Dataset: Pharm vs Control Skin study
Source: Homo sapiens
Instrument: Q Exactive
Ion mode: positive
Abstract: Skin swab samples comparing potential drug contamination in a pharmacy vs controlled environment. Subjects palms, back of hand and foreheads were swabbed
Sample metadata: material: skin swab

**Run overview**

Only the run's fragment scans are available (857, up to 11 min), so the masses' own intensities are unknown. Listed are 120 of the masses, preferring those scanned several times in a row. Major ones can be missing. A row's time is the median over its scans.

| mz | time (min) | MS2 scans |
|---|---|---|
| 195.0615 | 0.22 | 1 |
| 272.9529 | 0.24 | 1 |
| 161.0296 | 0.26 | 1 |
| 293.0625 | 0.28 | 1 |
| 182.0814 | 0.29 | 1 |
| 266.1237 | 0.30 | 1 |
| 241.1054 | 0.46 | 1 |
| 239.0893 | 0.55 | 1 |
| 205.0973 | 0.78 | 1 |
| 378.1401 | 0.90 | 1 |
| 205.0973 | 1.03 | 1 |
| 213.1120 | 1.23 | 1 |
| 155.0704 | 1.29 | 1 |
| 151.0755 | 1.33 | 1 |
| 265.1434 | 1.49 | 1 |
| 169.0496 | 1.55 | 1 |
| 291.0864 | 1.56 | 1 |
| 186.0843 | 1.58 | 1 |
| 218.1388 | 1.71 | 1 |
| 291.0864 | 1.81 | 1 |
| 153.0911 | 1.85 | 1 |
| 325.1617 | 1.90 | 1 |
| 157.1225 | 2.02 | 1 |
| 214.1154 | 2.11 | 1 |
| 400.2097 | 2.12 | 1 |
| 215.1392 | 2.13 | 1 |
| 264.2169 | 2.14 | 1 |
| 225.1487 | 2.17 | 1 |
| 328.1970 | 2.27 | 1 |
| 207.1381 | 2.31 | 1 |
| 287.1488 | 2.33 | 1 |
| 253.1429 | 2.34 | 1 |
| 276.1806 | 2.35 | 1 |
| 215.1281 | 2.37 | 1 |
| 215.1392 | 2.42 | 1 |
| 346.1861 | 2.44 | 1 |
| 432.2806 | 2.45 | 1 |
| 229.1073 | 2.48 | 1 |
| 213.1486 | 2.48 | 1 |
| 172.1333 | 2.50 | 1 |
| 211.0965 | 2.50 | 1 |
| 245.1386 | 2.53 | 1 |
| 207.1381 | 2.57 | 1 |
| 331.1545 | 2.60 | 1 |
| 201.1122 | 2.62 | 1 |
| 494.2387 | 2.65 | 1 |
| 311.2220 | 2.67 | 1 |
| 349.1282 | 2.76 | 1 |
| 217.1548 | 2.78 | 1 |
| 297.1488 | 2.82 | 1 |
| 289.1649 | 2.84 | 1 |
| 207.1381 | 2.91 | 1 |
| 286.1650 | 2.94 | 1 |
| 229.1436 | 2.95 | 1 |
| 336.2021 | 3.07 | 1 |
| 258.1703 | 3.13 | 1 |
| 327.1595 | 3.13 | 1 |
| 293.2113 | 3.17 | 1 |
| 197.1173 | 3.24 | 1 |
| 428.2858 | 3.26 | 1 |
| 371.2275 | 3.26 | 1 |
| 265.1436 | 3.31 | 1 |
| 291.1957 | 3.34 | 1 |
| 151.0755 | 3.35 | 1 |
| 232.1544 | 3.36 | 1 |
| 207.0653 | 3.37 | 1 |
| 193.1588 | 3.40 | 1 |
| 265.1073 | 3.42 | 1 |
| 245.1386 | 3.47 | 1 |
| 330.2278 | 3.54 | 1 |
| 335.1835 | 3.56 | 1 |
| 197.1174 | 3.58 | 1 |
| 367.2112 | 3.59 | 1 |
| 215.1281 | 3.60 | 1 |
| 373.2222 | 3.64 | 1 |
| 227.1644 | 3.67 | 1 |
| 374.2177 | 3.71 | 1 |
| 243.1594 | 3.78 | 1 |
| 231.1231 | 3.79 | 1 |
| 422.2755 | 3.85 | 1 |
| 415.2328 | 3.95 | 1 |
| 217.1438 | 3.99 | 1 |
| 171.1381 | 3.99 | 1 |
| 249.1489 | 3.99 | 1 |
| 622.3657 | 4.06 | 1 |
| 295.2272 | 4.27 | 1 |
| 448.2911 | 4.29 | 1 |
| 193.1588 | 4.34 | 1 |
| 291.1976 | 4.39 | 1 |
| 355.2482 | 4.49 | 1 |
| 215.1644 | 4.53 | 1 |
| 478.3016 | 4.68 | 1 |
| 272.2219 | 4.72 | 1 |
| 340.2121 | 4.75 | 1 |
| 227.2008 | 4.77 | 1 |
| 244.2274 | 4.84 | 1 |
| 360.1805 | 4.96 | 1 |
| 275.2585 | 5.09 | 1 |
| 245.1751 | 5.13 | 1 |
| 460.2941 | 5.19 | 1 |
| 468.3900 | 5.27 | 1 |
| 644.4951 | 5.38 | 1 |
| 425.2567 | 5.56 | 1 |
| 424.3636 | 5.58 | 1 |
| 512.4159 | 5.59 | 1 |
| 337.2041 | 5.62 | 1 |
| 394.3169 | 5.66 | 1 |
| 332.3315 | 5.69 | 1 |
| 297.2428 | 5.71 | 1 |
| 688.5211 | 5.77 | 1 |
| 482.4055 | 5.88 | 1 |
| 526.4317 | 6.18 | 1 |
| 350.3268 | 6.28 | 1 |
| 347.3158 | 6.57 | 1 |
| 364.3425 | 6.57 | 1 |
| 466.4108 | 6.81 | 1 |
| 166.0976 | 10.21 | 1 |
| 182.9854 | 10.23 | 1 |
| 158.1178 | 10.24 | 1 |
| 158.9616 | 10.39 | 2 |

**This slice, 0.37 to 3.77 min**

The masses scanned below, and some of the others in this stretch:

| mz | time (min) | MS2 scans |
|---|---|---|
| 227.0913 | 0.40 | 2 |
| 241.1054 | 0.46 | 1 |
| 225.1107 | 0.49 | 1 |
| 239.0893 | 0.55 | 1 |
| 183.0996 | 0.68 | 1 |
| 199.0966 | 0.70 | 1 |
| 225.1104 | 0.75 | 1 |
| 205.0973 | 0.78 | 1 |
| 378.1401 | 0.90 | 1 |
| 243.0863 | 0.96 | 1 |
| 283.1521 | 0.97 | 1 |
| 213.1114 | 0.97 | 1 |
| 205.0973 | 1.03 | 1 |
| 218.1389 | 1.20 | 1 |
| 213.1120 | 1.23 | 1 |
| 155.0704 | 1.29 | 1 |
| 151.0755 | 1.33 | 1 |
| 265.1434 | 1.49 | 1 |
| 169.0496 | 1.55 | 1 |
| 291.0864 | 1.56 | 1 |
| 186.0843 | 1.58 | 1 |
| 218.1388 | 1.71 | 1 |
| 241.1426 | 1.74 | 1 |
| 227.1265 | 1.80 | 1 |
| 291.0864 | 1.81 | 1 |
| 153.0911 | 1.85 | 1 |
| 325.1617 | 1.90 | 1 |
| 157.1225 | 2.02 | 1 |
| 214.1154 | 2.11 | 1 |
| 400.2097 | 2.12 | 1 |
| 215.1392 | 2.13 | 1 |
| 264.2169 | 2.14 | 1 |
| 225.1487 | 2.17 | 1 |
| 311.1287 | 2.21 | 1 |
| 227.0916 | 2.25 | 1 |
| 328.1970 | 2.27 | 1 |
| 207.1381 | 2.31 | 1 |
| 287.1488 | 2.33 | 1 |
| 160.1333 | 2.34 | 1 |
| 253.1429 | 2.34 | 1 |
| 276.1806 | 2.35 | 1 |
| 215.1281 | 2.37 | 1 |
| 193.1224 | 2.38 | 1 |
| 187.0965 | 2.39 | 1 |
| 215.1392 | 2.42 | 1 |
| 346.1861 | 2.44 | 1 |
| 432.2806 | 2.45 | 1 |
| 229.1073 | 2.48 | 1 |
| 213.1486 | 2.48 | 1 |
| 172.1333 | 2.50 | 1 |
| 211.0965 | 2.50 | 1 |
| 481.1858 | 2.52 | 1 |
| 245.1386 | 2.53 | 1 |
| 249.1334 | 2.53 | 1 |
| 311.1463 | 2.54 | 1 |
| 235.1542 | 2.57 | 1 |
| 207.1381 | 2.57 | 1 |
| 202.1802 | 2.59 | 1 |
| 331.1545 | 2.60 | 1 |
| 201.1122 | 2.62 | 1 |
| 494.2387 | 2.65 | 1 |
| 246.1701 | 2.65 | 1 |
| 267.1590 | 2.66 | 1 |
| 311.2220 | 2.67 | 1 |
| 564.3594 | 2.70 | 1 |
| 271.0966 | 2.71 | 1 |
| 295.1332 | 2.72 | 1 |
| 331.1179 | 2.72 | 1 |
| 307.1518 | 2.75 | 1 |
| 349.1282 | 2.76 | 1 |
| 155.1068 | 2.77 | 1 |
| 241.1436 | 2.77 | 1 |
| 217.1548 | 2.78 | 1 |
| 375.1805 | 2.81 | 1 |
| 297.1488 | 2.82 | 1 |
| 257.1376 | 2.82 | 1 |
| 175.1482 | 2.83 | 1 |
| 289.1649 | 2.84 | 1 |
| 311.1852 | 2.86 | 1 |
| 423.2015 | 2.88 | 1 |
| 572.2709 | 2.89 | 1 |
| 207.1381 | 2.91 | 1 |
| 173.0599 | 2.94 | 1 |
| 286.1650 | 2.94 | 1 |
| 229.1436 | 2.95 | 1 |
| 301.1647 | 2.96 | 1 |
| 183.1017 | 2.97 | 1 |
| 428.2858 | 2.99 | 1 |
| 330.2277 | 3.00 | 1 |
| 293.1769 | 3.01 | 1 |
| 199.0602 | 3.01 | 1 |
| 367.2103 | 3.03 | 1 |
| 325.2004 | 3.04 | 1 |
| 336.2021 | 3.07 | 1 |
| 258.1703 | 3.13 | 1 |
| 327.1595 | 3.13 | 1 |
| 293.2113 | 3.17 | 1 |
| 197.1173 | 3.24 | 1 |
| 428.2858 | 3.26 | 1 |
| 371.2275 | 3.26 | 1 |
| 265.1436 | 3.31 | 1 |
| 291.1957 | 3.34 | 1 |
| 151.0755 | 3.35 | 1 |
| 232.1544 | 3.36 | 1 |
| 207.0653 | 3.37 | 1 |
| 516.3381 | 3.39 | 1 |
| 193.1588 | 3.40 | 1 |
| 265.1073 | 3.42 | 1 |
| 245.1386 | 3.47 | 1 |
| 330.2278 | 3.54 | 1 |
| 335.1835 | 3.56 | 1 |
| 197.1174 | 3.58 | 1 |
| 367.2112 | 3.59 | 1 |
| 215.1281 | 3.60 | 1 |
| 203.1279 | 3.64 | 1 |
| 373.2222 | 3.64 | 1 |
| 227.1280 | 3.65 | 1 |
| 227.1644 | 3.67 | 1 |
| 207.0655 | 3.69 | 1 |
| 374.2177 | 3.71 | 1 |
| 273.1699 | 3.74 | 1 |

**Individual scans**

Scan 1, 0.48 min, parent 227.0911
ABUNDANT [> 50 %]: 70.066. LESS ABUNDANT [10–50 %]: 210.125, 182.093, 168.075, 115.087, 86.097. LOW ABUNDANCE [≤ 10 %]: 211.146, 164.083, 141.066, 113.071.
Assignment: Small ions: 115.087 C5H11N2O+, 70.066 C4H8N+.

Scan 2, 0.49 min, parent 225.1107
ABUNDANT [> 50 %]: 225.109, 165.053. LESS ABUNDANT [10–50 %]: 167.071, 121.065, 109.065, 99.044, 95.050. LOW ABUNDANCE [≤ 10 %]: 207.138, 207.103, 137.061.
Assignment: Ion formula probably C10H18NaO4+. A better scan would help confirm this.
Peak formulas, by exact mass:
  225.109 C10H18NaO4+ (precursor)
  165.053 C7H10NaO3+ (C3H8O lost)
  137.061 C8H9O2+
  121.065 C8H9O+
  109.065 C7H9O+
  99.044 C5H7O2+
  95.050 C6H7O+

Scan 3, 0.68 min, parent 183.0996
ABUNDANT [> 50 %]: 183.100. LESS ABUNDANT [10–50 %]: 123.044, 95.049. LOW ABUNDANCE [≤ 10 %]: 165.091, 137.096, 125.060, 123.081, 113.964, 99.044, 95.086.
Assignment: Ion formula probably C6H11N6O+. A better scan would help confirm this.

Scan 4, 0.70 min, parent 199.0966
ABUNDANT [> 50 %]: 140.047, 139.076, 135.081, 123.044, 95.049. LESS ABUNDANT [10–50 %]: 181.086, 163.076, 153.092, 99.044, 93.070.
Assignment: Ion C10H15O4+, likely [M+H]+ of C10H14O4; structure open. A better scan would help confirm this.
Peak formulas, by exact mass:
  181.086 C10H13O3+ (H2O lost)
  163.076 C10H11O2+ (2 H2O lost)
  140.047 C7H8O3+•
  139.076 C8H11O2+ (C2H4O2 lost)
  135.081 C9H11O+ (CH2O2 + H2O lost)
  123.044 C7H7O2+ (C3H8O2 lost)
  99.044 C5H7O2+
  95.049 C6H7O+
  93.070 C7H9+

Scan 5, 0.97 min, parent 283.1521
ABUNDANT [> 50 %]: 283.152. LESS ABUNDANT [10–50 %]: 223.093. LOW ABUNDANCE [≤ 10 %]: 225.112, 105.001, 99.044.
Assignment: Ion formula probably C13H24NaO5+. A better scan would help confirm this.
Peak formulas, by exact mass:
  283.152 C13H24NaO5+ (precursor)
  223.093 C10H16NaO4+ (C3H8O lost)
  99.044 C5H7O2+

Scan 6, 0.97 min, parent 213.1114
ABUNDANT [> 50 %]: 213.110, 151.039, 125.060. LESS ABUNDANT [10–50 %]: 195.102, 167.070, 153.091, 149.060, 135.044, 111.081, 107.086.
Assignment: Mass differences fit H2O to 195.102, C2H6O to 167.070, C2H4O2 to 153.091. Small ions: 167.070 C9H11O3+, 125.060 C7H9O2+, 111.081 C7H11O+, 107.086 C8H11+.

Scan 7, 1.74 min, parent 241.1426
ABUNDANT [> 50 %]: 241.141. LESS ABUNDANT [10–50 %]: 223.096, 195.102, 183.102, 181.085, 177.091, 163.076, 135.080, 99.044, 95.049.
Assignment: Small ions: 135.080 C9H11O+, 99.044 C5H7O2+, 95.049 C6H7O+.

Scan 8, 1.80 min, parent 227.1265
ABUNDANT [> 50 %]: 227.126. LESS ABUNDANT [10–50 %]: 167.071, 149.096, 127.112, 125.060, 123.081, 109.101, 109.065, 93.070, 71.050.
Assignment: Small ions: 167.071 C9H11O3+, 149.096 C10H13O+, 127.112 C8H15O+, 125.060 C7H9O2+, 123.081 C8H11O+, 109.101 C8H13+, 109.065 C7H9O+, 93.070 C7H9+, 71.050 C4H7O+.

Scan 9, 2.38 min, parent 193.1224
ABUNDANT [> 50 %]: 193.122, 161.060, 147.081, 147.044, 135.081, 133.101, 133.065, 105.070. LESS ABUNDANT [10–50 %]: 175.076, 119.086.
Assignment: The ion is C12H17O2+.
Possible structures for C12H18O3 [M+H-H2O]+ (probability):
  Jasmonic acid, CCC=CCC1C(=O)CCC1CC(=O)O: 0.11
  other: 0.89
Peak formulas, by exact mass:
  193.122 C12H17O2+ (precursor)
  147.081 C10H11O+ (C2H6O lost)
  135.081 C9H11O+ (C3H6O lost)
  133.101 C10H13+ (C2H4O2 lost)
  133.065 C9H9O+ (C3H8O lost)
  119.086 C9H11+ (C3H6O2 lost)
  105.070 C8H9+ (C4H8O2 lost)

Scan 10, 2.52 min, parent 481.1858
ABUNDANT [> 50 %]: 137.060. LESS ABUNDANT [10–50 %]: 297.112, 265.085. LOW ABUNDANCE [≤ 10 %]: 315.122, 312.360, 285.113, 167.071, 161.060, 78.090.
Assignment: Ion formula probably C27H29O8+.
Peak formulas, by exact mass:
  315.122 C18H19O5+
  297.112 C18H17O4+
  285.113 C17H17O4+
  161.060 C10H9O2+
  137.060 C8H9O2+

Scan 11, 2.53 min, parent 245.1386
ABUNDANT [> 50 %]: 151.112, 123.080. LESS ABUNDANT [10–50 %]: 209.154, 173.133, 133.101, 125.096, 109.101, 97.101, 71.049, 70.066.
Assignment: Small ions: 151.112 C10H15O+, 125.096 C8H13O+, 123.080 C8H11O+, 109.101 C8H13+, 97.101 C7H13+, 71.049 C4H7O+, 70.066 C4H8N+.

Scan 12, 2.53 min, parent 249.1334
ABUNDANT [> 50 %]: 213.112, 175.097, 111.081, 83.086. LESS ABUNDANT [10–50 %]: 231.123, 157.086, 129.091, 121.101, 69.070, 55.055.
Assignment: Tentatively the lipid MG 8:1;O2 (C11H20O6, [M+H]+).
Peak formulas, by exact mass:
  231.123 C11H19O5+ (H2O lost)
  213.112 C11H17O4+ (2 H2O lost)
  175.097 C8H15O4+ (C3H6O2 lost)
  157.086 C8H13O3+ (C3H8O3 lost)
  129.091 C7H13O2+
  121.101 C9H13+
  111.081 C7H11O+
  83.086 C6H11+
  69.070 C5H9+
  55.055 C4H7+

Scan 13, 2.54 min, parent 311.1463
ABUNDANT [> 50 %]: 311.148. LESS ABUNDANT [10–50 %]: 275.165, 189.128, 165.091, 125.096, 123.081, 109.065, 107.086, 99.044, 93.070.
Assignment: Ion C14H24NaO6+, likely [M+Na]+ of C14H24O6; structure open.
Peak formulas, by exact mass:
  311.148 C14H24NaO6+ (precursor)
  189.128 C13H17O+
  165.091 C10H13O2+
  125.096 C8H13O+
  123.081 C8H11O+
  109.065 C7H9O+
  107.086 C8H11+
  99.044 C5H7O2+
  93.070 C7H9+

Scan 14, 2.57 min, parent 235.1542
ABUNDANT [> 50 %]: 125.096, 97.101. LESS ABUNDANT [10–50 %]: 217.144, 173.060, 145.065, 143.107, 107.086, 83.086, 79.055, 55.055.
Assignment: Tentatively the lipid MG 8:0;O (C11H22O5, [M+H]+).
Peak formulas, by exact mass:
  217.144 C11H21O4+ (H2O lost)
  143.107 C8H15O2+ (C3H8O3 lost)
  125.096 C8H13O+
  107.086 C8H11+
  97.101 C7H13+
  83.086 C6H11+
  79.055 C6H7+
  55.055 C4H7+

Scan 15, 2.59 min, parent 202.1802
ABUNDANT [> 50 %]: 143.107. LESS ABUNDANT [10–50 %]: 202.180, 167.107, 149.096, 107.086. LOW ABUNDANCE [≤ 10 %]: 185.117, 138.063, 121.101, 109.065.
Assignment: Likely Hexanoylcholine, CCCCCC(=O)OCC[N+](C)(C)C (C11H24NO2, [M]+). Class: Organonitrogen compounds.
Possible structures for C11H24NO2 [M]+ (probability):
  Hexanoylcholine, CCCCCC(=O)OCC[N+](C)(C)C: 0.72
  other: 0.28
Peak formulas, by exact mass:
  202.180 C11H24NO2+ (precursor)
  143.107 C8H15O2+ (piece *CCOC(=O)CCCCC)
  121.101 C9H13+
  109.065 C7H9O+
  107.086 C8H11+

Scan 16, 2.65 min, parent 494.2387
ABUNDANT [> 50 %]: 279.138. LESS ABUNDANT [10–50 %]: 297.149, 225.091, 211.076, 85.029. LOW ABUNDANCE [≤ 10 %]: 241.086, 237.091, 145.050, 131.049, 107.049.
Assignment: Ion C25H36NO9+, likely [M+NH4]+ of C25H32O9; structure open. Much of the strong signal is not assigned to this ion.

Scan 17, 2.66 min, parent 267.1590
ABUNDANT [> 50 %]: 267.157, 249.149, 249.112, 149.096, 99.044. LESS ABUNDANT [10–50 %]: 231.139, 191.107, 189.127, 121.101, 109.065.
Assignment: Mass differences fit H2O to 249.149, 2 H2O to 231.139, C6H10O4 to 121.101. Small ions: 149.096 C10H13O+, 121.101 C9H13+, 109.065 C7H9O+, 99.044 C5H7O2+.

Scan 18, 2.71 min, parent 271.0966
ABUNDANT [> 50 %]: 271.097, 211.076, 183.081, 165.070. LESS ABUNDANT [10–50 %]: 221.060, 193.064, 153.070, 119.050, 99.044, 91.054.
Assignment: [M+H]+ of C16H14O4; a weak lead is COc1cc(C=Cc2ccc(O)c(C=O)c2)ccc1O or something close to it. Class: Stilbenes.
Possible structures for C16H14O4 [M+H]+ (probability):
  COc1cc(C=Cc2ccc(O)c(C=O)c2)ccc1O: 0.12
  COc1cc(C=Cc2ccc(O)cc2)cc(C=O)c1O (in silico): 0.05
  other: 0.83
Peak formulas, by exact mass:
  271.097 C16H15O4+ (precursor)
  221.060 C15H9O2+
  211.076 C14H11O2+ (C2H4O2 lost)
  193.064 C14H9O+ (C2H6O3 lost)
  183.081 C13H11O+ (C3H4O3 lost)
  165.070 C13H9+
  153.070 C12H9+
  119.050 C8H7O+
  99.044 C5H7O2+
  91.054 C7H7+

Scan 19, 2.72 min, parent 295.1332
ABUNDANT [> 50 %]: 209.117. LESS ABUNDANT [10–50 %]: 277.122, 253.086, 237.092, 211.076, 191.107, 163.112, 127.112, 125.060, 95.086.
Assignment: The ion is C19H19O3+.
Peak formulas, by exact mass:
  277.122 C19H17O2+ (H2O lost)
  253.086 C16H13O3+ (C3H6 lost)
  237.092 C16H13O2+ (C3H6O lost)
  211.076 C14H11O2+ (C5H8O lost)
  191.107 C12H15O2+
  163.112 C11H15O+
  125.060 C7H9O2+
  95.086 C7H11+

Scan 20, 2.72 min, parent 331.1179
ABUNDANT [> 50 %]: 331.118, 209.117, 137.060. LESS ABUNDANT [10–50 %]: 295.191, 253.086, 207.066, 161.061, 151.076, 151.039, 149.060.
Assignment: The ion is C18H19O6+.
Possible structures for C18H18O6 [M+H]+ (probability):
  Ficusal, COc1cc(C2Oc3c(OC)cc(C=O)cc3C2CO)ccc1O: 0.07
  COc1cc(O)cc(C2Oc3c(OC)cc(C=O)cc3C2CO)c1: 0.03
  other: 0.90
Peak formulas, by exact mass:
  331.118 C18H19O6+ (precursor)
  253.086 C16H13O3+ (C2H6O3 lost)
  207.066 C11H11O4+
  161.061 C10H9O2+
  151.076 C9H11O2+
  151.039 C8H7O3+
  149.060 C9H9O2+
  137.060 C8H9O2+

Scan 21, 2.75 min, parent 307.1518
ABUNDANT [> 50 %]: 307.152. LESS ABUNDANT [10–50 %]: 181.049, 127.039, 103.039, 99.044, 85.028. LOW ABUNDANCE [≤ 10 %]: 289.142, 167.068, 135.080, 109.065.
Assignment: Ion C15H24NaO5+, likely [M+Na]+ of C15H24O5; structure open.
Peak formulas, by exact mass:
  307.152 C15H24NaO5+ (precursor)
  289.142 C15H22NaO4+ (H2O lost)
  181.049 C9H9O4+
  167.068 C7H12NaO3+
  135.080 C9H11O+
  127.039 C6H7O3+
  109.065 C7H9O+
  103.039 C4H7O3+
  99.044 C5H7O2+
  85.028 C4H5O2+

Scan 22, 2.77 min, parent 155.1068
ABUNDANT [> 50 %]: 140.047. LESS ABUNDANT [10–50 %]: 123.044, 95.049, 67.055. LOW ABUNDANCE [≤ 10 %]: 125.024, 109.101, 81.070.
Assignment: Ion C9H15O2+, likely [M+H]+ of C9H14O2; structure open. Much of the strong signal is not assigned to this ion.

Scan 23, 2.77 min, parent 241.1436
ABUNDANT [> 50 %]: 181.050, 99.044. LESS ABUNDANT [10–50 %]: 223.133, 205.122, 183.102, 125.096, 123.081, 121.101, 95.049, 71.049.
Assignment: Ion C13H21O4+, likely [M+H]+ of C13H20O4; structure open.
Peak formulas, by exact mass:
  223.133 C13H19O3+ (H2O lost)
  205.122 C13H17O2+ (2 H2O lost)
  183.102 C10H15O3+ (C3H6O lost)
  125.096 C8H13O+
  123.081 C8H11O+
  121.101 C9H13+
  99.044 C5H7O2+
  95.049 C6H7O+
  71.049 C4H7O+

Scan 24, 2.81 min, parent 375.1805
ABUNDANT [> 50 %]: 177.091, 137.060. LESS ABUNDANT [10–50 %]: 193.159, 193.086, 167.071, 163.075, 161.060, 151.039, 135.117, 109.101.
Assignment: Ion C21H27O6+, likely [M+H]+ of C21H26O6; structure open.
Possible structures for C21H26O6 [M+H]+ (probability):
  Hexahydrocurcumin, COc1cc(CCC(=O)CC(O)CCc2ccc(O)c(OC)c2)ccc1O: 0.15
  C=CCc1cc(OC)c(OC(C)C(O)c2ccc(O)c(OC)c2)c(OC)c1: 0.08
  other: 0.77
Peak formulas, by exact mass:
  193.159 C13H21O+
  193.086 C11H13O3+
  177.091 C11H13O2+
  167.071 C9H11O3+
  163.075 C10H11O2+
  161.060 C10H9O2+
  151.039 C8H7O3+
  137.060 C8H9O2+
  135.117 C10H15+
  109.101 C8H13+

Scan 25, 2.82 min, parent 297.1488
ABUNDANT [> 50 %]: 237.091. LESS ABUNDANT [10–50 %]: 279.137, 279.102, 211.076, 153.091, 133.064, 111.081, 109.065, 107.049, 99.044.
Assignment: Ion C19H21O3+, likely [M+H]+ of C19H20O3; structure open.
Possible structures for C19H20O3 [M+H]+ (probability):
  Acerogenin L, O=C1CCCCc2ccc(cc2)Oc2cc(ccc2O)CC1: 0.08
  Oc1ccc2cc1Oc1ccc(cc1)CCC(O)CCC=C2 (in silico): 0.04
  other: 0.88
Peak formulas, by exact mass:
  237.091 C16H13O2+ (C3H8O lost)
  211.076 C14H11O2+ (C5H10O lost)
  153.091 C9H13O2+
  133.064 C9H9O+
  111.081 C7H11O+
  109.065 C7H9O+
  107.049 C7H7O+
  99.044 C5H7O2+

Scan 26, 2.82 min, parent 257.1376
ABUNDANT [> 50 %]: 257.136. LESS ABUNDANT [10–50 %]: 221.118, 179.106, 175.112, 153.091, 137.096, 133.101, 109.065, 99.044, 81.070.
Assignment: Small ions: 137.096 C9H13O+, 133.101 C10H13+, 109.065 C7H9O+, 99.044 C5H7O2+, 81.070 C6H9+. Tentative formulas, best first: C12H18N4NaO+ 0.10. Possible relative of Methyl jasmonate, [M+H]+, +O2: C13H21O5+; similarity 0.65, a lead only.

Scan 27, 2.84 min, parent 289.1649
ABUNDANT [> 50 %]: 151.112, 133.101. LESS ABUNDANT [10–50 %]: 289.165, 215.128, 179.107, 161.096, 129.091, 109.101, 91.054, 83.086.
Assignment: Tentatively the lipid MG 11:2;O2 (C14H24O6, [M+H]+).
Peak formulas, by exact mass:
  289.165 C14H25O6+ (precursor)
  215.128 C11H19O4+ (C3H6O2 lost)
  179.107 C11H15O2+
  161.096 C11H13O+
  151.112 C10H15O+
  133.101 C10H13+
  129.091 C7H13O2+
  109.101 C8H13+
  91.054 C7H7+
  83.086 C6H11+

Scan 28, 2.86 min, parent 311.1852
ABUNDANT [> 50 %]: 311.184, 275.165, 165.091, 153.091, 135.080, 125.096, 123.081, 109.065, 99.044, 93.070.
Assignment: Ion formula probably C17H27O5+. A better scan would help confirm this.
Peak formulas, by exact mass:
  311.184 C17H27O5+ (precursor)
  275.165 C17H23O3+ (2 H2O lost)
  165.091 C10H13O2+
  153.091 C9H13O2+
  135.080 C9H11O+
  125.096 C8H13O+
  123.081 C8H11O+
  109.065 C7H9O+
  99.044 C5H7O2+
  93.070 C7H9+

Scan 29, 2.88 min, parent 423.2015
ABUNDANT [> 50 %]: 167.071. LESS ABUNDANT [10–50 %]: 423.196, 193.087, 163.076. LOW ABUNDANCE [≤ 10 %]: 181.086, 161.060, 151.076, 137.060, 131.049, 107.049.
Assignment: Tentatively 5,5'-Dimethoxysecoisolariciresinol, COc1cc(CC(CO)C(CO)Cc2cc(OC)c(O)c(OC)c2)cc(OC)c1O (C22H30O8, [M+H]+). Class: Dibenzylbutane lignans.
Possible structures for C22H30O8 [M+H]+ (probability):
  5,5'-Dimethoxysecoisolariciresinol, COc1cc(CC(CO)C(CO)Cc2cc(OC)c(O)c(OC)c2)cc(OC)c1O: 0.56
  COc1cc(CC(O)C(O)CC(O)CCc2cc(OC)c(O)c(OC)c2)ccc1O: 0.04
  other: 0.40
Peak formulas, by exact mass:
  193.087 C11H13O3+
  181.086 C10H13O3+
  167.071 C9H11O3+
  163.076 C10H11O2+
  161.060 C10H9O2+
  151.076 C9H11O2+
  137.060 C8H9O2+
  131.049 C9H7O+
  107.049 C7H7O+

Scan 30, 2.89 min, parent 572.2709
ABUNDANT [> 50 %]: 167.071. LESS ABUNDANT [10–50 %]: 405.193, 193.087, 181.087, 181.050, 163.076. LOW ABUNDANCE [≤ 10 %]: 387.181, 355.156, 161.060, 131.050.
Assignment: [M+NH4]+ of C27H38O12; a weak lead is Ssioriside, COc1cc(CC(CO)C(COC2OCC(O)C(O)C2O)Cc2cc(OC)c(O)c(OC)c2)cc(OC)c1O or something close to it. Class: Lignan glycosides.
Peak formulas, by exact mass:
  405.193 C25H27NO4+•
  193.087 C11H13O3+
  181.050 C9H9O4+
  167.071 C9H11O3+
  163.076 C10H11O2+
  161.060 C10H9O2+
  131.050 C9H7O+

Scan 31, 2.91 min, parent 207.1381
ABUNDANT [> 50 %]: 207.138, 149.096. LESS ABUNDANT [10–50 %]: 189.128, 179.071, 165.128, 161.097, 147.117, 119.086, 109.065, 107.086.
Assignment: Ion C13H19O2+, likely [M+H]+ of C13H18O2; structure open.
Peak formulas, by exact mass:
  207.138 C13H19O2+ (precursor)
  189.128 C13H17O+ (H2O lost)
  165.128 C11H17O+ (C2H2O lost)
  161.097 C11H13O+ (C2H6O lost)
  149.096 C10H13O+ (C3H6O lost)
  147.117 C11H15+ (C2H4O2 lost)
  119.086 C9H11+ (C4H8O2 lost)
  109.065 C7H9O+ (C6H10O lost)
  107.086 C8H11+

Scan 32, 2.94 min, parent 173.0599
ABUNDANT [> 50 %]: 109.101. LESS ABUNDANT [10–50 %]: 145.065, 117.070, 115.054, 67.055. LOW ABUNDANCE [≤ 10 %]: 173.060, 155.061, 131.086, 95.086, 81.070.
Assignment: The ion is C11H9O2+. Much of the strong signal is not assigned to this ion.

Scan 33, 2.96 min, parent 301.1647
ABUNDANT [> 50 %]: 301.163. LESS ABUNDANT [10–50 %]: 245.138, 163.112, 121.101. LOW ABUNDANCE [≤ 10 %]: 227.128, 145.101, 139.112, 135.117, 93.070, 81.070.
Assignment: Mass differences fit C6H10O5 to 139.112, C6H12O6 to 121.101. Tentative formulas, best first: C15H25O6+ 0.88. Top candidate: [M+H]+ of C15H24O6. Under C15H25O6+: peaks explained: 245.138 C12H21O5+, 227.128 C12H19O4+, 163.112 C11H15O+, 145.101 C11H13+, 139.112 C9H15O+, 135.117 C10H15+, 121.101 C9H13+, 93.070 C7H9+, 81.070 C6H9+.

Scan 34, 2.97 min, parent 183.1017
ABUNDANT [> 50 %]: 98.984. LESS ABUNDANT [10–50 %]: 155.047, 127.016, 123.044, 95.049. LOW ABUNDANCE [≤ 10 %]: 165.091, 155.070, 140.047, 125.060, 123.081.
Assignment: The ion is C10H15O3+. Much of the strong signal is not assigned to this ion.

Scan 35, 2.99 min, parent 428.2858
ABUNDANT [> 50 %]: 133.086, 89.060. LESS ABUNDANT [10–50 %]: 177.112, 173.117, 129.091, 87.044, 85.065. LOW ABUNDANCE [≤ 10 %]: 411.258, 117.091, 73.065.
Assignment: Tentatively C=CCOCCOCCOCCOCCOCCOCCOCCOCCO (C19H38O9, [M+NH4]+). Class: Organooxygen compounds.
Possible structures for C19H38O9 [M+NH4]+ (probability):
  C=CCOCCOCCOCCOCCOCCOCCOCCOCCO: 0.62
  C=C(C)OCCOCCOCCOCCOCCOCCOCCOCCO: 0.05
  other: 0.33
Peak formulas, by exact mass:
  177.112 C8H17O4+
  173.117 C9H17O3+
  133.086 C6H13O3+
  129.091 C7H13O2+
  117.091 C6H13O2+
  89.060 C4H9O2+
  87.044 C4H7O2+
  85.065 C5H9O+
  73.065 C4H9O+

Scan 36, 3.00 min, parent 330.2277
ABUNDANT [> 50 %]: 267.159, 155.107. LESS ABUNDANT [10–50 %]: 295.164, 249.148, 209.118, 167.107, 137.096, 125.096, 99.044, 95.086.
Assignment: Ion C17H32NO5+, likely [M+NH4]+ of C17H28O5; structure open.
Possible structures for C17H28O5 [M+NH4]+ (probability):
  Arteether, CCOC1OC2OC3(C)CCC4C(C)CCC(C1C)C24OO3: 0.15
  other: 0.85
Peak formulas, by exact mass:
  267.159 C15H23O4+
  249.148 C15H21O3+
  167.107 C10H15O2+
  155.107 C9H15O2+
  137.096 C9H13O+
  125.096 C8H13O+
  99.044 C5H7O2+
  95.086 C7H11+

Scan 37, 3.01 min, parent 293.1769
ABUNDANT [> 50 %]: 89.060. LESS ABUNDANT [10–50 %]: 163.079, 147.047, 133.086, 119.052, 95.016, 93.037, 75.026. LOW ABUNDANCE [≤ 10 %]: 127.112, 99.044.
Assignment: Small ions: 133.086 C6H13O3+, 127.112 C8H15O+, 89.060 C4H9O2+.

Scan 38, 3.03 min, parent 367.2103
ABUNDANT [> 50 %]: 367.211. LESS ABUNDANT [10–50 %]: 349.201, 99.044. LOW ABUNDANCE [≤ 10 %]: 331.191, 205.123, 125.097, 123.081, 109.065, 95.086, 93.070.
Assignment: Ion formula probably C18H32NaO6+.
Peak formulas, by exact mass:
  367.211 C18H32NaO6+ (precursor)
  125.097 C8H13O+
  123.081 C8H11O+
  109.065 C7H9O+
  99.044 C5H7O2+
  95.086 C7H11+
  93.070 C7H9+

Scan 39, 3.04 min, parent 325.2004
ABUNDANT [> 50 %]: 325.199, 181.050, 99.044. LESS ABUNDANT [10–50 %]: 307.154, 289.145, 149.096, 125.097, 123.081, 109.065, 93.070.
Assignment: Tentative formulas, best first: C18H29O5+ 0.79. Under C18H29O5+: assigned product ions: 181.050 C9H9O4+, 149.096 C10H13O+, 125.097 C8H13O+, 123.081 C8H11O+, 109.065 C7H9O+, 99.044 C5H7O2+, 93.070 C7H9+.

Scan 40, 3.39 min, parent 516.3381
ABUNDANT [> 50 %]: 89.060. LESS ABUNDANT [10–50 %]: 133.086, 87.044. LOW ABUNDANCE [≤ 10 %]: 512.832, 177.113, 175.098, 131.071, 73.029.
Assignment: Ion formula probably C23H50NO11+.
Possible structures for C23H46O11 [M+NH4]+ (probability):
  C=CCOCCOCCOCCOCCOCCOCCOCCOCCOCCOCCO: 0.15
  C=C(C)OCCOCCOCCOCCOCCOCCOCCOCCOCCOCCO (in silico): 0.07
  other: 0.78
Peak formulas, by exact mass:
  177.113 C8H17O4+
  133.086 C6H13O3+
  131.071 C6H11O3+
  89.060 C4H9O2+
  87.044 C4H7O2+

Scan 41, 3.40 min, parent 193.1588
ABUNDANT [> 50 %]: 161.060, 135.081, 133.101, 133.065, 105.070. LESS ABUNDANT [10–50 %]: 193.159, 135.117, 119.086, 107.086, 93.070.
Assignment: The ion is C13H21O+.
Peak formulas, by exact mass:
  193.159 C13H21O+ (precursor)
  135.117 C10H15+ (C3H6O lost)
  135.081 C9H11O+ (C4H10 lost)
  133.101 C10H13+ (C3H8O lost)
  119.086 C9H11+ (C4H10O lost)
  107.086 C8H11+ (C5H10O lost)
  105.070 C8H9+ (C5H12O lost)
  93.070 C7H9+

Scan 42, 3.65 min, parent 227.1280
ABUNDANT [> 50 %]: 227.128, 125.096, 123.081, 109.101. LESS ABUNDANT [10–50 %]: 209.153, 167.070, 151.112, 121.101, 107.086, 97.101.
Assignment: Ion C12H19O4+, likely [M+H]+ of C12H18O4; structure open. A better scan would help confirm this.
Peak formulas, by exact mass:
  227.128 C12H19O4+ (precursor)
  167.070 C9H11O3+ (C3H8O lost)
  151.112 C10H15O+ (C2H4O3 lost)
  125.096 C8H13O+
  123.081 C8H11O+
  121.101 C9H13+
  109.101 C8H13+
  107.086 C8H11+
  97.101 C7H13+

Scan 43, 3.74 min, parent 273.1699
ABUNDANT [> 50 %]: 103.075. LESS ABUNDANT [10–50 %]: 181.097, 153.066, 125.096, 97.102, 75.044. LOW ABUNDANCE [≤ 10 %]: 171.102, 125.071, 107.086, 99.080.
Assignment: Ion C14H25O5+, likely [M+H]+ of C14H24O5; structure open. A better scan would help confirm this.
Peak formulas, by exact mass:
  171.102 C9H15O3+
  125.096 C8H13O+
  107.086 C8H11+
  103.075 C5H11O2+
  99.080 C6H11O+
  97.102 C7H13+
  75.044 C3H7O2+

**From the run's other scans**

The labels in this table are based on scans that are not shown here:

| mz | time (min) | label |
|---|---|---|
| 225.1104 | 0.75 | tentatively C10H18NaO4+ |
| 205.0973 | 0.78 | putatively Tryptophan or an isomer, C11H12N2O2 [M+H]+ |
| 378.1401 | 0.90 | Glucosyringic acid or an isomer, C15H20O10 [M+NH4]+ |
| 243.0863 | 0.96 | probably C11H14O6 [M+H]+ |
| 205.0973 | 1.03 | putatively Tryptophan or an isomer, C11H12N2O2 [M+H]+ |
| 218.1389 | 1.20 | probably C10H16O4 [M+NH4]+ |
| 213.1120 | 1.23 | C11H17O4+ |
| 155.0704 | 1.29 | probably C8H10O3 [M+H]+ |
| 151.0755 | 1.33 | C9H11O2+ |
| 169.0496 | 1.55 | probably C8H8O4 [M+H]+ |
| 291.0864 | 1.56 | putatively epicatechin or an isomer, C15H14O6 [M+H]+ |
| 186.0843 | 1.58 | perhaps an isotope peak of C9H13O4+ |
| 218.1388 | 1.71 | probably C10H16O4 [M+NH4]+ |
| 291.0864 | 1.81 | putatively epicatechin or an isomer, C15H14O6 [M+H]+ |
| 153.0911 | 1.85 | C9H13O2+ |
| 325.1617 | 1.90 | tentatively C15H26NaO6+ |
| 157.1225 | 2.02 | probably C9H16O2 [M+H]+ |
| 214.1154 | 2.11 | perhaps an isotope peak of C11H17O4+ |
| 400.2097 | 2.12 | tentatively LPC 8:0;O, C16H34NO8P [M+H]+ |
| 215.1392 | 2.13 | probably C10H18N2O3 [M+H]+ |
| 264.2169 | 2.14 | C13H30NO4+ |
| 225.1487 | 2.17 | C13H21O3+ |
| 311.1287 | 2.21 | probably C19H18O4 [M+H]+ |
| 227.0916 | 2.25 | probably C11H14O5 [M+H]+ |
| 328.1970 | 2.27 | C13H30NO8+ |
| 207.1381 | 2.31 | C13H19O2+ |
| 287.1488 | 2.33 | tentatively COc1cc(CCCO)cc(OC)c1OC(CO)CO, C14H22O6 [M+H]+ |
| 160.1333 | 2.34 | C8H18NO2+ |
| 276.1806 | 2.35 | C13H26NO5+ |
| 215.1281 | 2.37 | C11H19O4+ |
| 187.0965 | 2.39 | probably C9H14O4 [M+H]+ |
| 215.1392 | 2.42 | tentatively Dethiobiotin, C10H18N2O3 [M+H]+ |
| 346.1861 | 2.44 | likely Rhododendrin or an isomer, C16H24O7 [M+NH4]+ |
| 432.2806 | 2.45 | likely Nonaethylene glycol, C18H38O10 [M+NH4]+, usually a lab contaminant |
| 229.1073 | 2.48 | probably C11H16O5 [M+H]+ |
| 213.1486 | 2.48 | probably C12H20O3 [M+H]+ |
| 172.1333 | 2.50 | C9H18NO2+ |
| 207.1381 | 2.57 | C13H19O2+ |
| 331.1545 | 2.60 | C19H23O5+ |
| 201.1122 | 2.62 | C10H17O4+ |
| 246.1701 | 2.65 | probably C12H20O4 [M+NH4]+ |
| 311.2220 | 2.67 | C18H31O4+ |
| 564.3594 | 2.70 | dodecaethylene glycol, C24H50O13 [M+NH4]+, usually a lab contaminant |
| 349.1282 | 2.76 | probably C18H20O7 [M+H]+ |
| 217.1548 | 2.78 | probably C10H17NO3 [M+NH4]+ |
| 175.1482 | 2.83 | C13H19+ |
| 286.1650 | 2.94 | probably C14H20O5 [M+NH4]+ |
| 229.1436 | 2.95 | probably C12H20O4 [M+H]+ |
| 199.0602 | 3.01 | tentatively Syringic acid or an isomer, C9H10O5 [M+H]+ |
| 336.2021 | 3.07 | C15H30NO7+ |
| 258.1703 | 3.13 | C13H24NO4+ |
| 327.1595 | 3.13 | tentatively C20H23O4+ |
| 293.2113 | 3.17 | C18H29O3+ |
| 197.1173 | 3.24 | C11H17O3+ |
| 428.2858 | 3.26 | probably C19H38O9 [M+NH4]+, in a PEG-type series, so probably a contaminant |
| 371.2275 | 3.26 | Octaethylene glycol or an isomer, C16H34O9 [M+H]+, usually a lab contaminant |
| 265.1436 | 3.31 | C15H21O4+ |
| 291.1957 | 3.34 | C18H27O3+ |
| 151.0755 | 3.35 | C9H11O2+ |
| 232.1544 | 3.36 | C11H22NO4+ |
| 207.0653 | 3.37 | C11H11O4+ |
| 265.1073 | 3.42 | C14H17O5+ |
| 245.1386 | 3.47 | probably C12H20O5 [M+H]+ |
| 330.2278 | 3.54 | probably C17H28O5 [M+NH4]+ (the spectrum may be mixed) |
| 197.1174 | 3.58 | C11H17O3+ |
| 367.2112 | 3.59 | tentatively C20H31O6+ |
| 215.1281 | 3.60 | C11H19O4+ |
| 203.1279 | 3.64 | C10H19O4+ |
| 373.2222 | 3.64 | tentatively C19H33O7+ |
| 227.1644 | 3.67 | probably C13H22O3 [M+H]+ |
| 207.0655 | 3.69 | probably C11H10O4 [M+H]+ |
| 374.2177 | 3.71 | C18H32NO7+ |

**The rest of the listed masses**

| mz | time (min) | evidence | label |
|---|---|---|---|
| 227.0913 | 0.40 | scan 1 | unassigned |
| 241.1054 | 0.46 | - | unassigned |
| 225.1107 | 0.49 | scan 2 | tentatively C10H18NaO4+ |
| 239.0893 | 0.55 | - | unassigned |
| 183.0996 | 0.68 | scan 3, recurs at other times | tentatively C6H11N6O+ (perhaps background, or a peak's tail) |
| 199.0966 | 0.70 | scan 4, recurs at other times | probably C10H14O4 [M+H]+ (perhaps background, or a peak's tail) |
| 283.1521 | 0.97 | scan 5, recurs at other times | tentatively C13H24NaO5+ (perhaps background, or a peak's tail) |
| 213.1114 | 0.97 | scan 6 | unassigned |
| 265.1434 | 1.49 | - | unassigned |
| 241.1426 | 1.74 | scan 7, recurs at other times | unassigned (perhaps background, or a peak's tail) |
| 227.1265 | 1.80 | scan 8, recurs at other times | unassigned (perhaps background, or a peak's tail) |
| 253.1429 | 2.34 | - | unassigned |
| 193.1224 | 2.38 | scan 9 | C12H17O2+ |
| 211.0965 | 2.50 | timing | probably [M+H-H2O]+ of the molecule that gives 229.1073 (C11H16O5) |
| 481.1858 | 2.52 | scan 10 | tentatively C27H29O8+ |
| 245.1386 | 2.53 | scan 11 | unassigned |
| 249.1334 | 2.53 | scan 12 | tentatively MG 8:1;O2, C11H20O6 [M+H]+ |
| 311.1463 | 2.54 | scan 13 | probably C14H24O6 [M+Na]+ |
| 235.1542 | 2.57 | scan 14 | tentatively MG 8:0;O, C11H22O5 [M+H]+ |
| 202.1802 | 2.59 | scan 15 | likely Hexanoylcholine, C11H24NO2 [M]+ |
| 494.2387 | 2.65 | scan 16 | probably C25H32O9 [M+NH4]+ (the spectrum may be mixed) |
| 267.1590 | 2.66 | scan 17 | unassigned |
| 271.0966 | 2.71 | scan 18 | tentatively COc1cc(C=Cc2ccc(O)c(C=O)c2)ccc1O or an isomer, C16H14O4 [M+H]+ |
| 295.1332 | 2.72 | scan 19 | C19H19O3+ |
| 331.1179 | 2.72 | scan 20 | C18H19O6+ |
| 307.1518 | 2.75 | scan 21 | probably C15H24O5 [M+Na]+ |
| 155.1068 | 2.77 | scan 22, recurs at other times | probably C9H14O2 [M+H]+ (the spectrum may be mixed) (perhaps background, or a peak's tail) |
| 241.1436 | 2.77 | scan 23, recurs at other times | probably C13H20O4 [M+H]+ (perhaps background, or a peak's tail) |
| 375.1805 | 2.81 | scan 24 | probably C21H26O6 [M+H]+ |
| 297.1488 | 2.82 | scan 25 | probably C19H20O3 [M+H]+ |
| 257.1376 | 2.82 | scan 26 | unassigned |
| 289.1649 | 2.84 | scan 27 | tentatively MG 11:2;O2, C14H24O6 [M+H]+ |
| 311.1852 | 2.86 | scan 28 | tentatively C17H27O5+ |
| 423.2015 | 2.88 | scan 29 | tentatively 5,5'-Dimethoxysecoisolariciresinol, C22H30O8 [M+H]+ |
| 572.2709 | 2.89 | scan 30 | tentatively Ssioriside or an isomer, C27H38O12 [M+NH4]+ |
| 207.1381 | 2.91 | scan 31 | probably C13H18O2 [M+H]+ |
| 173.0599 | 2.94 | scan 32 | probably C11H9O2+ (the spectrum may be mixed) |
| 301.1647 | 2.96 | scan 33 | unassigned |
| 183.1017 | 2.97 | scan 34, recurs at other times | probably C10H15O3+ (the spectrum may be mixed) (perhaps background, or a peak's tail) |
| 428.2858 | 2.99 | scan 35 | tentatively C=CCOCCOCCOCCOCCOCCOCCOCCOCCO, C19H38O9 [M+NH4]+, usually a lab contaminant |
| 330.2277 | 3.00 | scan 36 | probably C17H28O5 [M+NH4]+ |
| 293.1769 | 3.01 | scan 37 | unassigned |
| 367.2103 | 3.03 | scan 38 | tentatively C18H32NaO6+ |
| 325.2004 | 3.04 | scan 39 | unassigned |
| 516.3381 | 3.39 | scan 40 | tentatively C23H50NO11+, in a PEG-type series, so probably a contaminant |
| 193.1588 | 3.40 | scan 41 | C13H21O+ |
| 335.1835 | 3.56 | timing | probably [M+Na]+ of the molecule that gives 330.2278 (C17H28O5) |
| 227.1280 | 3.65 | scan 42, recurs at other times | probably C12H18O4 [M+H]+ (perhaps background, or a peak's tail) |
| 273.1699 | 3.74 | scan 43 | probably C14H24O5 [M+H]+ |

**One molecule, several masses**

- At 2.48 min, 2 masses probably come from one molecule, C11H16O5: 229.1073 [M+H]+ and 211.0965 [M+H-H2O]+.
- At 3.54 min, 2 masses probably come from one molecule, C17H28O5: 330.2278 [M+NH4]+ and 335.1835 [M+Na]+.